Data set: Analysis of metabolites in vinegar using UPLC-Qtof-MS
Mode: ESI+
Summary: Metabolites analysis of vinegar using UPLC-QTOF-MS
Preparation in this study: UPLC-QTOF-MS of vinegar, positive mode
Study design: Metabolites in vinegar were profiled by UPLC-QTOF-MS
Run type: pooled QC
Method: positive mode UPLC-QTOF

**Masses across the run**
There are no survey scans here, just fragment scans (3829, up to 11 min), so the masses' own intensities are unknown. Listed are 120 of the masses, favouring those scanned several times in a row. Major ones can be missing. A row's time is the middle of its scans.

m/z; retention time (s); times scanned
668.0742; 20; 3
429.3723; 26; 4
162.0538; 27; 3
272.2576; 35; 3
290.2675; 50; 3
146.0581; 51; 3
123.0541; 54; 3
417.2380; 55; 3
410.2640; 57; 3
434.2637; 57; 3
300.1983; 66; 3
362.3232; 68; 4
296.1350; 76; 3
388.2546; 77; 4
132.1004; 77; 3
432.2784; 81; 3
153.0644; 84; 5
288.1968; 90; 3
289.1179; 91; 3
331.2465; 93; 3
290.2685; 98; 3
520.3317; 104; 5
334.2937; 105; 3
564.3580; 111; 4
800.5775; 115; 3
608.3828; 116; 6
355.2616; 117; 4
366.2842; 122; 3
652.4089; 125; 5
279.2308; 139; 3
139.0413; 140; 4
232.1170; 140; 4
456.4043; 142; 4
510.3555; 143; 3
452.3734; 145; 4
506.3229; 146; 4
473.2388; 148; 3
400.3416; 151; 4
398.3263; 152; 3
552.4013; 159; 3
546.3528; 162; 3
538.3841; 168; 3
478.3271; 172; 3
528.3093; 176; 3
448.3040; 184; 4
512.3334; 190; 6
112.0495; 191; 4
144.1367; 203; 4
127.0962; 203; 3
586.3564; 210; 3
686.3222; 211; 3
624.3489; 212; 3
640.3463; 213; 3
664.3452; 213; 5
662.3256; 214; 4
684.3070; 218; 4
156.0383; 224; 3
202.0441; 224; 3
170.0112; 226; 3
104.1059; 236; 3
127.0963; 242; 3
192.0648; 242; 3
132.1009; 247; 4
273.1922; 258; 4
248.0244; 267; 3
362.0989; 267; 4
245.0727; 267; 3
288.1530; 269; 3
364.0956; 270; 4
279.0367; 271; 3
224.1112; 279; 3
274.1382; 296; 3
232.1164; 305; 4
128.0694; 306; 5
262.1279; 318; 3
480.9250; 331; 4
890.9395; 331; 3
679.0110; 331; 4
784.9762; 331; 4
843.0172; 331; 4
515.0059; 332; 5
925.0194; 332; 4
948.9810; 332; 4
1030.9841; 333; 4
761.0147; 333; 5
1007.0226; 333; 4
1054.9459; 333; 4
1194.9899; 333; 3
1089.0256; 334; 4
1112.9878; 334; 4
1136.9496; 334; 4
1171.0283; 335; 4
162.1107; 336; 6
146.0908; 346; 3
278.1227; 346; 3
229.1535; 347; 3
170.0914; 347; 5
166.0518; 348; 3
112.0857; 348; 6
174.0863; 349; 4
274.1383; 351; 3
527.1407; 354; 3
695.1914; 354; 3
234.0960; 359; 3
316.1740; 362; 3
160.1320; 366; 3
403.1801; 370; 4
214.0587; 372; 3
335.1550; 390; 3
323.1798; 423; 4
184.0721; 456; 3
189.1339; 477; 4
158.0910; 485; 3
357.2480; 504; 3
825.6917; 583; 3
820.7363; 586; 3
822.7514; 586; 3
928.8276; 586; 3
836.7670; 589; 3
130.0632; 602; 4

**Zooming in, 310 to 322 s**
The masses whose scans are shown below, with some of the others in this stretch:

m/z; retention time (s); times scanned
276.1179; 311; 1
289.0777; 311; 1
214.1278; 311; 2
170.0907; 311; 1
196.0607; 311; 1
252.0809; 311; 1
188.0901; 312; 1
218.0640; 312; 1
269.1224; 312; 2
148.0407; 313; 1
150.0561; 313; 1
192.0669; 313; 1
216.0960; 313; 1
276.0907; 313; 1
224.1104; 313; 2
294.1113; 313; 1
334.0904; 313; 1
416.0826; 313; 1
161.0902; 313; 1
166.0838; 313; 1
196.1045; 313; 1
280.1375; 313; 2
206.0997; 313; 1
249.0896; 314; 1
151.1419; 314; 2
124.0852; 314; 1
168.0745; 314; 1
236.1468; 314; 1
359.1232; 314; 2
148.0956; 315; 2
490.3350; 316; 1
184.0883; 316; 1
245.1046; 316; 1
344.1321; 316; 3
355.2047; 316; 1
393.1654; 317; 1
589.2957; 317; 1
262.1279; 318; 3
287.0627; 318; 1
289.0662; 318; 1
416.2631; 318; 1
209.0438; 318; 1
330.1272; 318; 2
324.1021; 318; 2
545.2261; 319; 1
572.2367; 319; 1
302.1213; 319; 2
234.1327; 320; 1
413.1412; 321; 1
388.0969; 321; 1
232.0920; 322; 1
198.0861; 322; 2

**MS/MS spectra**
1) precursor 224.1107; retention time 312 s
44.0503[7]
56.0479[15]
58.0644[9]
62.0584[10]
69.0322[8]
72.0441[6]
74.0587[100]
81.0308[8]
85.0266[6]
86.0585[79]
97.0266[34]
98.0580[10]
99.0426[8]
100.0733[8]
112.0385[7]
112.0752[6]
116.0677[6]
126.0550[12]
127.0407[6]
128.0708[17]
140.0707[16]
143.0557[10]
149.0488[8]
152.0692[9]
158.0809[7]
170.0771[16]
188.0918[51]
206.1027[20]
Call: Ion C8H18NO6+, likely [M+H]+ of C8H17NO6; structure open. Confidence 0.74.
Peak formulas, by exact mass:
- 206.1027 = C8H16NO5+ (loss of H2O)
- 188.0918 = C8H14NO4+ (loss of 2 H2O)
- 158.0809 = C7H12NO3+
- 152.0692 = C8H10NO2+
- 140.0707 = C7H10NO2+
- 128.0708 = C6H10NO2+
- 126.0550 = C6H8NO2+
- 112.0752 = C6H10NO+
- 112.0385 = C5H6NO2+
- 99.0426 = C5H7O2+
- 98.0580 = C5H8NO+
- 97.0266 = C5H5O2+
- 86.0585 = C4H8NO+ (loss of C4H10O5)
- 85.0266 = C4H5O2+
- 74.0587 = C3H8NO+ (loss of C5H10O5)
- 72.0441 = C3H6NO+ (loss of C5H12O5)
- 69.0322 = C4H5O+
- 62.0584 = C2H8NO+ (loss of C6H10O5)
- 58.0644 = C3H8N+ (loss of C5H10O6)
- 56.0479 = C3H6N+ (loss of C5H12O6)
- 44.0503 = C2H6N+ (loss of C6H12O6)

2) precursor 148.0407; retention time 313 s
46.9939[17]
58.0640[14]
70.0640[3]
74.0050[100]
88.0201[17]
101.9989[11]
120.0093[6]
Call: Ion C5H10NO2S+, likely [M+H]+ of C5H9NO2S; structure open. Confidence 0.95.
Peak formulas, by exact mass:
- 120.0093 = C3H6NO2S+ (loss of C2H4)
- 101.9989 = C3H4NOS+ (loss of C2H6O)
- 88.0201 = C3H6NS+ (loss of C2H4O2)
- 74.0050 = C2H4NS+ (loss of C3H6O2)
- 58.0640 = C3H8N+ (loss of C2H2O2S)
- 46.9939 = CH3S+ (loss of C4H7NO2)

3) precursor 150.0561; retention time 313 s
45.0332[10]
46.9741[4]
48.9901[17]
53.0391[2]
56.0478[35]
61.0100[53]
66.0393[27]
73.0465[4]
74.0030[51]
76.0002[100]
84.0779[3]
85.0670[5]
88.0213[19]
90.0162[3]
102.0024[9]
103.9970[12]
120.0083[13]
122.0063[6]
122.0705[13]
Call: By mass alone: 56.0478 C3H6N+, 45.0332 C2H5O+. Formula: undetermined. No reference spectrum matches.

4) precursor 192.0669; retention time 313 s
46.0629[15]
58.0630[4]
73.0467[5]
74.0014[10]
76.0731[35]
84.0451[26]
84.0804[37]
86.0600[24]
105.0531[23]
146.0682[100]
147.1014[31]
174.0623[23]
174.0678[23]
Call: By mass alone: 105.0531 C4H9O3+, 86.0600 C4H8NO+, 84.0804 C5H10N+, 84.0451 C4H6NO+. Commonly read as 84.0804 (lysine or pipecolate immonium), 84.0451 (glutamate or glutamine fragment), though other structures fit. Formula: undetermined. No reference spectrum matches.

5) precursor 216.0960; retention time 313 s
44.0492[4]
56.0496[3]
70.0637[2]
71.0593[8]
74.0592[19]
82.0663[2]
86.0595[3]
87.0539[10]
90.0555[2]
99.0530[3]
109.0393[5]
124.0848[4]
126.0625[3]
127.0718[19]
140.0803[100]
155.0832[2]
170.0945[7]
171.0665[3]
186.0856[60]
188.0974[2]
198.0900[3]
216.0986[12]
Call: Composition C8H14N3O4+; not identified further. Confidence 0.98.
Peak formulas, by exact mass:
- 216.0986 = precursor
- 186.0856 = C7H12N3O3+ (loss of CH2O)
- 140.0803 = C6H10N3O+ (loss of C2H4O3)
- 109.0393 = C5H5N2O+ (loss of C3H9NO3)
- 87.0539 = C3H7N2O+ (loss of C5H7NO3)
- 74.0592 = C3H8NO+ (loss of C5H6N2O3)
- 71.0593 = C3H7N2+ (loss of C5H7NO4)
- 44.0492 = C2H6N+ (loss of C6H8N2O4)

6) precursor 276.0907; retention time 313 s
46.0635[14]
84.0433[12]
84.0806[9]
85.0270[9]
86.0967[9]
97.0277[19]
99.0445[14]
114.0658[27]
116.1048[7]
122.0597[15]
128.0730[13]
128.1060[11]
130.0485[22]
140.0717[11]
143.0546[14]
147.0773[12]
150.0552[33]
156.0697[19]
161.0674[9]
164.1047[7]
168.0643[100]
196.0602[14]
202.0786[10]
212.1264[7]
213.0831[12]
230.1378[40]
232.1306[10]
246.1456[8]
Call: Tentative composition C10H15N2O7+. The selected precursor is its M+1 isotope peak. Confidence 0.82.

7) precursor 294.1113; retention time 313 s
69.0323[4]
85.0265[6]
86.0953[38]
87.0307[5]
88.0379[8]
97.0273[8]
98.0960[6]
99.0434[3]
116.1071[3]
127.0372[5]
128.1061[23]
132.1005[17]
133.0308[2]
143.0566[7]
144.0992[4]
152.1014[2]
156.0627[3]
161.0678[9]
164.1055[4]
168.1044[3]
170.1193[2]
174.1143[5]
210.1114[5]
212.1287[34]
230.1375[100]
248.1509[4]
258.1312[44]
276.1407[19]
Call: By mass alone: 98.0960 C6H12N+, 88.0379 C3H6NO2+, 86.0953 C5H12N+. Commonly read as 86.0953 (leucine or isoleucine immonium), though other structures fit. Formula: undetermined. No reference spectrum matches.

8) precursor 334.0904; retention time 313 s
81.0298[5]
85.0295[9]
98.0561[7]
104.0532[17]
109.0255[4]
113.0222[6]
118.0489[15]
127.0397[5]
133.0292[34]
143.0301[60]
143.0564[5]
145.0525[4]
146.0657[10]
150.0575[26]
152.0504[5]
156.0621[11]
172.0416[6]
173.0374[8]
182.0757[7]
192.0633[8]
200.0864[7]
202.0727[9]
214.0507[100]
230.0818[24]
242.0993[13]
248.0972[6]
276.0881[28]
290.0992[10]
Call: By mass alone: 118.0489 C4H8NO3+, 85.0295 C4H5O2+. Formula candidates: C11H21NNaO7S+ 0.25. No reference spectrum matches.

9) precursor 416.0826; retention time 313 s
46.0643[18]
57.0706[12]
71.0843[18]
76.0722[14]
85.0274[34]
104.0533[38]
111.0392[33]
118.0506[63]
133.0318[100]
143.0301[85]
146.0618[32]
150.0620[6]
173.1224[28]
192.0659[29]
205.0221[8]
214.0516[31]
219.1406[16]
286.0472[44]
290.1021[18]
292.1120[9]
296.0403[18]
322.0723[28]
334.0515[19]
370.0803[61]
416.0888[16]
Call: Losses from the precursor: CH2O2 to 370.0803. By mass alone: 71.0843 C5H11+, 57.0706 C4H9+, 46.0643 C2H8N+. Formula: undetermined. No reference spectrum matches.

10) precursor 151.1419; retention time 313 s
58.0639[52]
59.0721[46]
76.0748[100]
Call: Composition C6H19N2O2+; not identified further. Confidence 1.00.
Peak formulas, by exact mass:
- 76.0748 = C3H10NO+ (loss of C3H9NO)
- 58.0639 = C3H8N+

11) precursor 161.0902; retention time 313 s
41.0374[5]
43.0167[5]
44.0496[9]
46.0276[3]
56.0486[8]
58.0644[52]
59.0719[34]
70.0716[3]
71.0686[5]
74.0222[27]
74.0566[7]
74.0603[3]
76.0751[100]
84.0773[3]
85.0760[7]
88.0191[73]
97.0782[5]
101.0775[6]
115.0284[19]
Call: Formula candidates: C6H13N2O3+ 0.76. The first would be C6H12N2O3 as [M+H]+. Assuming C6H13N2O3+: peaks explained: 85.0760 C4H9N2+, 76.0751 C3H10NO+, 74.0222 C2H4NO2+, 58.0644 C3H8N+, 56.0486 C3H6N+, 44.0496 C2H6N+, 43.0167 C2H3O+, 41.0374 C3H5+. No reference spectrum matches.

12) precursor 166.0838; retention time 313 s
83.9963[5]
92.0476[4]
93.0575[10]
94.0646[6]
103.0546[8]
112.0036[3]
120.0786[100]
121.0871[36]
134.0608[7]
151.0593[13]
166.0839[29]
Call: Losses from the precursor: CH2O2 to 120.0786. Formula candidates: C9H12NO2+ 0.67. The first would be C9H11NO2 as [M+H]+. Assuming C9H12NO2+: assigned ions: 134.0608 C8H8NO+, 120.0786 C8H10N+, 103.0546 C8H7+, 94.0646 C6H8N+. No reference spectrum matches.

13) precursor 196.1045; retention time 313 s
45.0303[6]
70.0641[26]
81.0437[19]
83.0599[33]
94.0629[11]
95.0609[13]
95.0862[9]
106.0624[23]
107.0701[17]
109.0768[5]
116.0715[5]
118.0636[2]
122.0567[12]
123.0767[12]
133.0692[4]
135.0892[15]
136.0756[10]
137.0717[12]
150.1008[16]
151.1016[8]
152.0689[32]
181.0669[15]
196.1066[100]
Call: Losses from the precursor: CH2O2 to 150.1008. By mass alone: 116.0715 C5H10NO2+, 70.0641 C4H8N+. Commonly read as 70.0641 (proline immonium), though other structures fit. Formula: undetermined. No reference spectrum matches.

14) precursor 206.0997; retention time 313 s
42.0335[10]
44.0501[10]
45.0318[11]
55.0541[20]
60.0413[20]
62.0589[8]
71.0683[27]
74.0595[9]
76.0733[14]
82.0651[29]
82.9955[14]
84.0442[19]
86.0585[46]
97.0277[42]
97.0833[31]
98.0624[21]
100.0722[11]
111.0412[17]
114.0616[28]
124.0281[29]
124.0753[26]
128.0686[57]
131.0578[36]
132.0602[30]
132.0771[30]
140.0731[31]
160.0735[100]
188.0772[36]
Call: Elutes with scan 1, and the two masses fit one molecule, C8H17NO6, as [M+H]+ there and [M+H-H2O]+ here. The ion is then C8H16NO5+.
Peak formulas, by exact mass:
- 128.0686 = C6H10NO2+ (loss of C2H6O3)
- 124.0753 = C7H10NO+
- 97.0277 = C5H5O2+
- 86.0585 = C4H8NO+ (loss of C4H8O4)
- 84.0442 = C4H6NO+ (loss of C4H10O4)
- 82.0651 = C5H8N+ (loss of C3H8O5)
- 74.0595 = C3H8NO+ (loss of C5H8O4)
- 62.0589 = C2H8NO+ (loss of C6H8O4)
- 55.0541 = C4H7+ (loss of C4H9NO5)
- 45.0318 = C2H5O+ (loss of C6H11NO4)
- 44.0501 = C2H6N+ (loss of C6H10O5)
- 42.0335 = C2H4N+ (loss of C6H12O5)
Possible structures for C8H15NO5 [M+H]+ (probability):
- 0.25 2-(Acetylamino)-2,6-Dideoxy-Alpha-Galactopyranose, CC(=O)NC1C(O)OC(C)C(O)C1O
- 0.08 4-acetamido-4,6-dideoxy-galactose, CC(=O)NC1C(C)OC(O)C(O)C1O
- 0.67 not listed

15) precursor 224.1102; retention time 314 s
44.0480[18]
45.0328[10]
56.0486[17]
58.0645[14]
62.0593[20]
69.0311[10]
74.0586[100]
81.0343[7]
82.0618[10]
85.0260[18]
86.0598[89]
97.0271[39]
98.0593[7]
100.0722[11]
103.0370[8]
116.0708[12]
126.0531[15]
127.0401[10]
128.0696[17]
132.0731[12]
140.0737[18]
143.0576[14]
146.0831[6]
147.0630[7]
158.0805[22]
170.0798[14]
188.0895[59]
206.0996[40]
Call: Ion C8H18NO6+, likely [M+H]+ of C8H17NO6; structure open. Confidence 0.74. Likely class: Organooxygen compounds.
Peak formulas, by exact mass:
- 206.0996 = C8H16NO5+ (loss of H2O)
- 188.0895 = C8H14NO4+ (loss of 2 H2O)
- 170.0798 = C8H12NO3+ (loss of 3 H2O)
- 158.0805 = C7H12NO3+
- 147.0630 = C6H11O4+ (loss of C2H7NO2)
- 128.0696 = C6H10NO2+
- 127.0401 = C6H7O3+
- 126.0531 = C6H8NO2+
- 116.0708 = C5H10NO2+ (loss of C3H8O4)
- 103.0370 = C4H7O3+ (loss of C4H11NO3)
- 98.0593 = C5H8NO+
- 97.0271 = C5H5O2+
- 86.0598 = C4H8NO+ (loss of C4H10O5)
- 81.0343 = C5H5O+
- 74.0586 = C3H8NO+ (loss of C5H10O5)
- 62.0593 = C2H8NO+ (loss of C6H10O5)
- 58.0645 = C3H8N+ (loss of C5H10O6)
- 56.0486 = C3H6N+ (loss of C5H12O6)
- 45.0328 = C2H5O+ (loss of C6H13NO5)
- 44.0480 = C2H6N+ (loss of C6H12O6)

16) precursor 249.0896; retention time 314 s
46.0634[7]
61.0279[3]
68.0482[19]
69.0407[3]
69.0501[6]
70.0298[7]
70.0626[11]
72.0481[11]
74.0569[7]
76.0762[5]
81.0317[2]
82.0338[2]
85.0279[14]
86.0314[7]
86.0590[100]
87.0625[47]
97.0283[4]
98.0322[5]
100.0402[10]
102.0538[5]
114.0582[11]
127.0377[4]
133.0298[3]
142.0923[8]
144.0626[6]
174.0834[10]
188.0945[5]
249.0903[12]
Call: By mass alone: 102.0538 C4H8NO2+, 100.0402 C4H6NO2+, 86.0590 C4H8NO+, 76.0762 C3H10NO+, 70.0298 C3H4NO+, 46.0634 C2H8N+. Formula: undetermined. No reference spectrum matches.

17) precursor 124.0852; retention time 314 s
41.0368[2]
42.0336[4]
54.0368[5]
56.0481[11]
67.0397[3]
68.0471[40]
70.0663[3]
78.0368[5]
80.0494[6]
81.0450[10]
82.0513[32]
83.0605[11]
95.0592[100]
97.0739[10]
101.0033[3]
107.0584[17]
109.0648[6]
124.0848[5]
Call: Composition C6H10N3+; not identified further. Confidence 0.99.
Peak formulas, by exact mass:
- 124.0848 = precursor
- 107.0584 = C6H7N2+ (loss of NH3)
- 97.0739 = C5H9N2+ (loss of HCN)
- 95.0592 = C5H7N2+ (loss of CH3N)
- 83.0605 = C4H7N2+ (loss of C2H3N)
- 81.0450 = C4H5N2+ (loss of C2H5N)
- 80.0494 = C5H6N+ (loss of CH4N2)
- 56.0481 = C3H6N+ (loss of C3H4N2)
- 42.0336 = C2H4N+ (loss of C4H6N2)

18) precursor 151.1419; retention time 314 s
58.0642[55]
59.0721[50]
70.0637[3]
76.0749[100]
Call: Composition C6H19N2O2+; not identified further. Confidence 1.00. Likely class: Organonitrogen compounds.
Peak formulas, by exact mass:
- 76.0749 = C3H10NO+ (loss of C3H9NO)
- 58.0642 = C3H8N+

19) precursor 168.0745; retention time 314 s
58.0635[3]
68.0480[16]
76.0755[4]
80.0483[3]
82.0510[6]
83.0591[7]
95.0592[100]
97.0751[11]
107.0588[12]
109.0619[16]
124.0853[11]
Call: [M+H]+ of C7H9N3O2, probably Spinacine, O=C(O)C1Cc2[nH]cnc2CN1. Confidence 0.83. Likely class: Carboxylic acids and derivatives.
Peak formulas, by exact mass:
- 124.0853 = C6H10N3+ (loss of CO2)
- 107.0588 = C6H7N2+ (loss of CH3NO2)
- 97.0751 = C5H9N2+ (loss of C2HNO2)
- 95.0592 = C5H7N2+ (loss of C2H3NO2)
- 83.0591 = C4H7N2+ (loss of C3H3NO2)
- 68.0480 = C4H6N+ (loss of C3H4N2O2)
Possible structures for C7H9N3O2 [M+H]+ (probability):
- 0.83 Spinacine, O=C(O)C1Cc2[nH]cnc2CN1
- 0.17 not listed

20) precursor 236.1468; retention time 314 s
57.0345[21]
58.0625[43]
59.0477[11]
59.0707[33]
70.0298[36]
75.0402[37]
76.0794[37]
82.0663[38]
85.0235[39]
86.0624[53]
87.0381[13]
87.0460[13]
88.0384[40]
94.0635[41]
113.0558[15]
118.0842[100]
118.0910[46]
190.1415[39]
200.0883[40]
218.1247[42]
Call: Losses from the precursor: CH2O2 to 190.1415. By mass alone: 118.0842 C5H12NO2+, 88.0384 C3H6NO2+, 82.0663 C5H8N+, 59.0477 C3H7O+. Formula: undetermined. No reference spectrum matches.

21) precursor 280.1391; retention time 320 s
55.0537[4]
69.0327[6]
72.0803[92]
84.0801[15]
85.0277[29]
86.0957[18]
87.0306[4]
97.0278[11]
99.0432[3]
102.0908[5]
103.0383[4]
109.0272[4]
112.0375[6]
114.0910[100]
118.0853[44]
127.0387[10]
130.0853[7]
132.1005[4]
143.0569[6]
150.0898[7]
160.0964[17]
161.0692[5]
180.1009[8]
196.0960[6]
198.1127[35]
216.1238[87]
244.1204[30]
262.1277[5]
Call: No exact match. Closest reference: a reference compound, CC(C)(C)C(N)C(=O)OCC(=O)C(O)C(O)C(O)CO ([M+H]+ 294.1547), shifted by -14.0157 (-CH2). Likely C11H21NO7, observed as [M+H]+. The formula is firmer than the structure.
Peak formulas, by exact mass:
- 262.1277 = C11H20NO6+ (loss of H2O)
- 216.1238 = C10H18NO4+ (loss of CH2O2 + H2O)
- 198.1127 = C10H16NO3+
- 196.0960 = C10H14NO3+
- 150.0898 = C9H12NO+
- 132.1005 = C6H14NO2+ (loss of C5H8O5)
- 130.0853 = C6H12NO2+ (loss of C5H10O5)
- 118.0853 = C5H12NO2+ (loss of C6H10O5)
- 114.0910 = C6H12NO+ (loss of C5H10O6)
- 102.0908 = C5H12NO+ (loss of C6H10O6)
- 97.0278 = C5H5O2+
- 86.0957 = C5H12N+ (loss of C6H10O7)
- 85.0277 = C4H5O2+ (loss of C7H17NO5)
- 84.0801 = C5H10N+ (loss of C6H12O7)
- 72.0803 = C4H10N+
- 55.0537 = C4H7+

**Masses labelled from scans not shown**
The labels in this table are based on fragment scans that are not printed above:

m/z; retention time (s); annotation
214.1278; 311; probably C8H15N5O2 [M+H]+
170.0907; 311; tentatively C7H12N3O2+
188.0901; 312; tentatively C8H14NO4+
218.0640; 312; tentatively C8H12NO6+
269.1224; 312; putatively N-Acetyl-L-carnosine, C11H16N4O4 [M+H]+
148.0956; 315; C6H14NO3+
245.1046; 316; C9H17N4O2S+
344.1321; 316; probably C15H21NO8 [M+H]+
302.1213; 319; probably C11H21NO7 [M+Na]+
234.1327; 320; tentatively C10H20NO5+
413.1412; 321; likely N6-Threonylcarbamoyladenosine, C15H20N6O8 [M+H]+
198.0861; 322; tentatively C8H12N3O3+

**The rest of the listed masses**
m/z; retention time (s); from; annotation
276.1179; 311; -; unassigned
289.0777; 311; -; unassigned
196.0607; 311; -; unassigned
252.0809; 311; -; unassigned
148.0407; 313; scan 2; probably C5H9NO2S [M+H]+
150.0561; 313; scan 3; unassigned
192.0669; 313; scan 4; unassigned
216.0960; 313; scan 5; C8H14N3O4+
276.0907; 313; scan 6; perhaps an isotope peak of C10H15N2O7+
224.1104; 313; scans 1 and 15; probably C8H17NO6 [M+H]+
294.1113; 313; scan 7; unassigned
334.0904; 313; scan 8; unassigned
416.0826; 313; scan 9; unassigned
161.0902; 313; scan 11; unassigned
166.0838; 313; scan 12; unassigned
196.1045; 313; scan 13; unassigned
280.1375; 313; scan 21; probably C11H21NO7 [M+H]+
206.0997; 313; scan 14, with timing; probably [M+H-H2O]+ of the molecule that gives 224.1104 (C8H17NO6)
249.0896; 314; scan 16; unassigned
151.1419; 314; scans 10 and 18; C6H19N2O2+
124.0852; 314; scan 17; C6H10N3+
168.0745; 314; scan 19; likely Spinacine, C7H9N3O2 [M+H]+
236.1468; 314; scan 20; unassigned
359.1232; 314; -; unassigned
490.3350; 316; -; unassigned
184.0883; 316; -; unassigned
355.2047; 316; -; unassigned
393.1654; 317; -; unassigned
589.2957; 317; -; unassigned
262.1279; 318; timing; probably [M+H-H2O]+ of the molecule that gives 280.1375 (C11H21NO7)
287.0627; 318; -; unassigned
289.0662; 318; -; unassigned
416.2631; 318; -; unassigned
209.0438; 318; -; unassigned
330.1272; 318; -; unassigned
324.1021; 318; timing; probably [M+2Na-H]+ of the molecule that gives 280.1375 (C11H21NO7)
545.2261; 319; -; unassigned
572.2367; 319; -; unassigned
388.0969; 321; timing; probably [M+2Na-H]+ of the molecule that gives 344.1321 (C15H21NO8)
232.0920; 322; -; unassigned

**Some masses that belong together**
- At 313 s, 2 masses probably come from one molecule, C8H17NO6: 224.1104 [M+H]+ and 206.0997 [M+H-H2O]+.
- At 313 s, 3 masses probably come from one molecule, C11H21NO7: 280.1375 [M+H]+, 262.1279 [M+H-H2O]+ and 324.1021 [M+2Na-H]+.
- At 316 s, 2 masses probably come from one molecule, C15H21NO8: 344.1321 [M+H]+ and 388.0969 [M+2Na-H]+.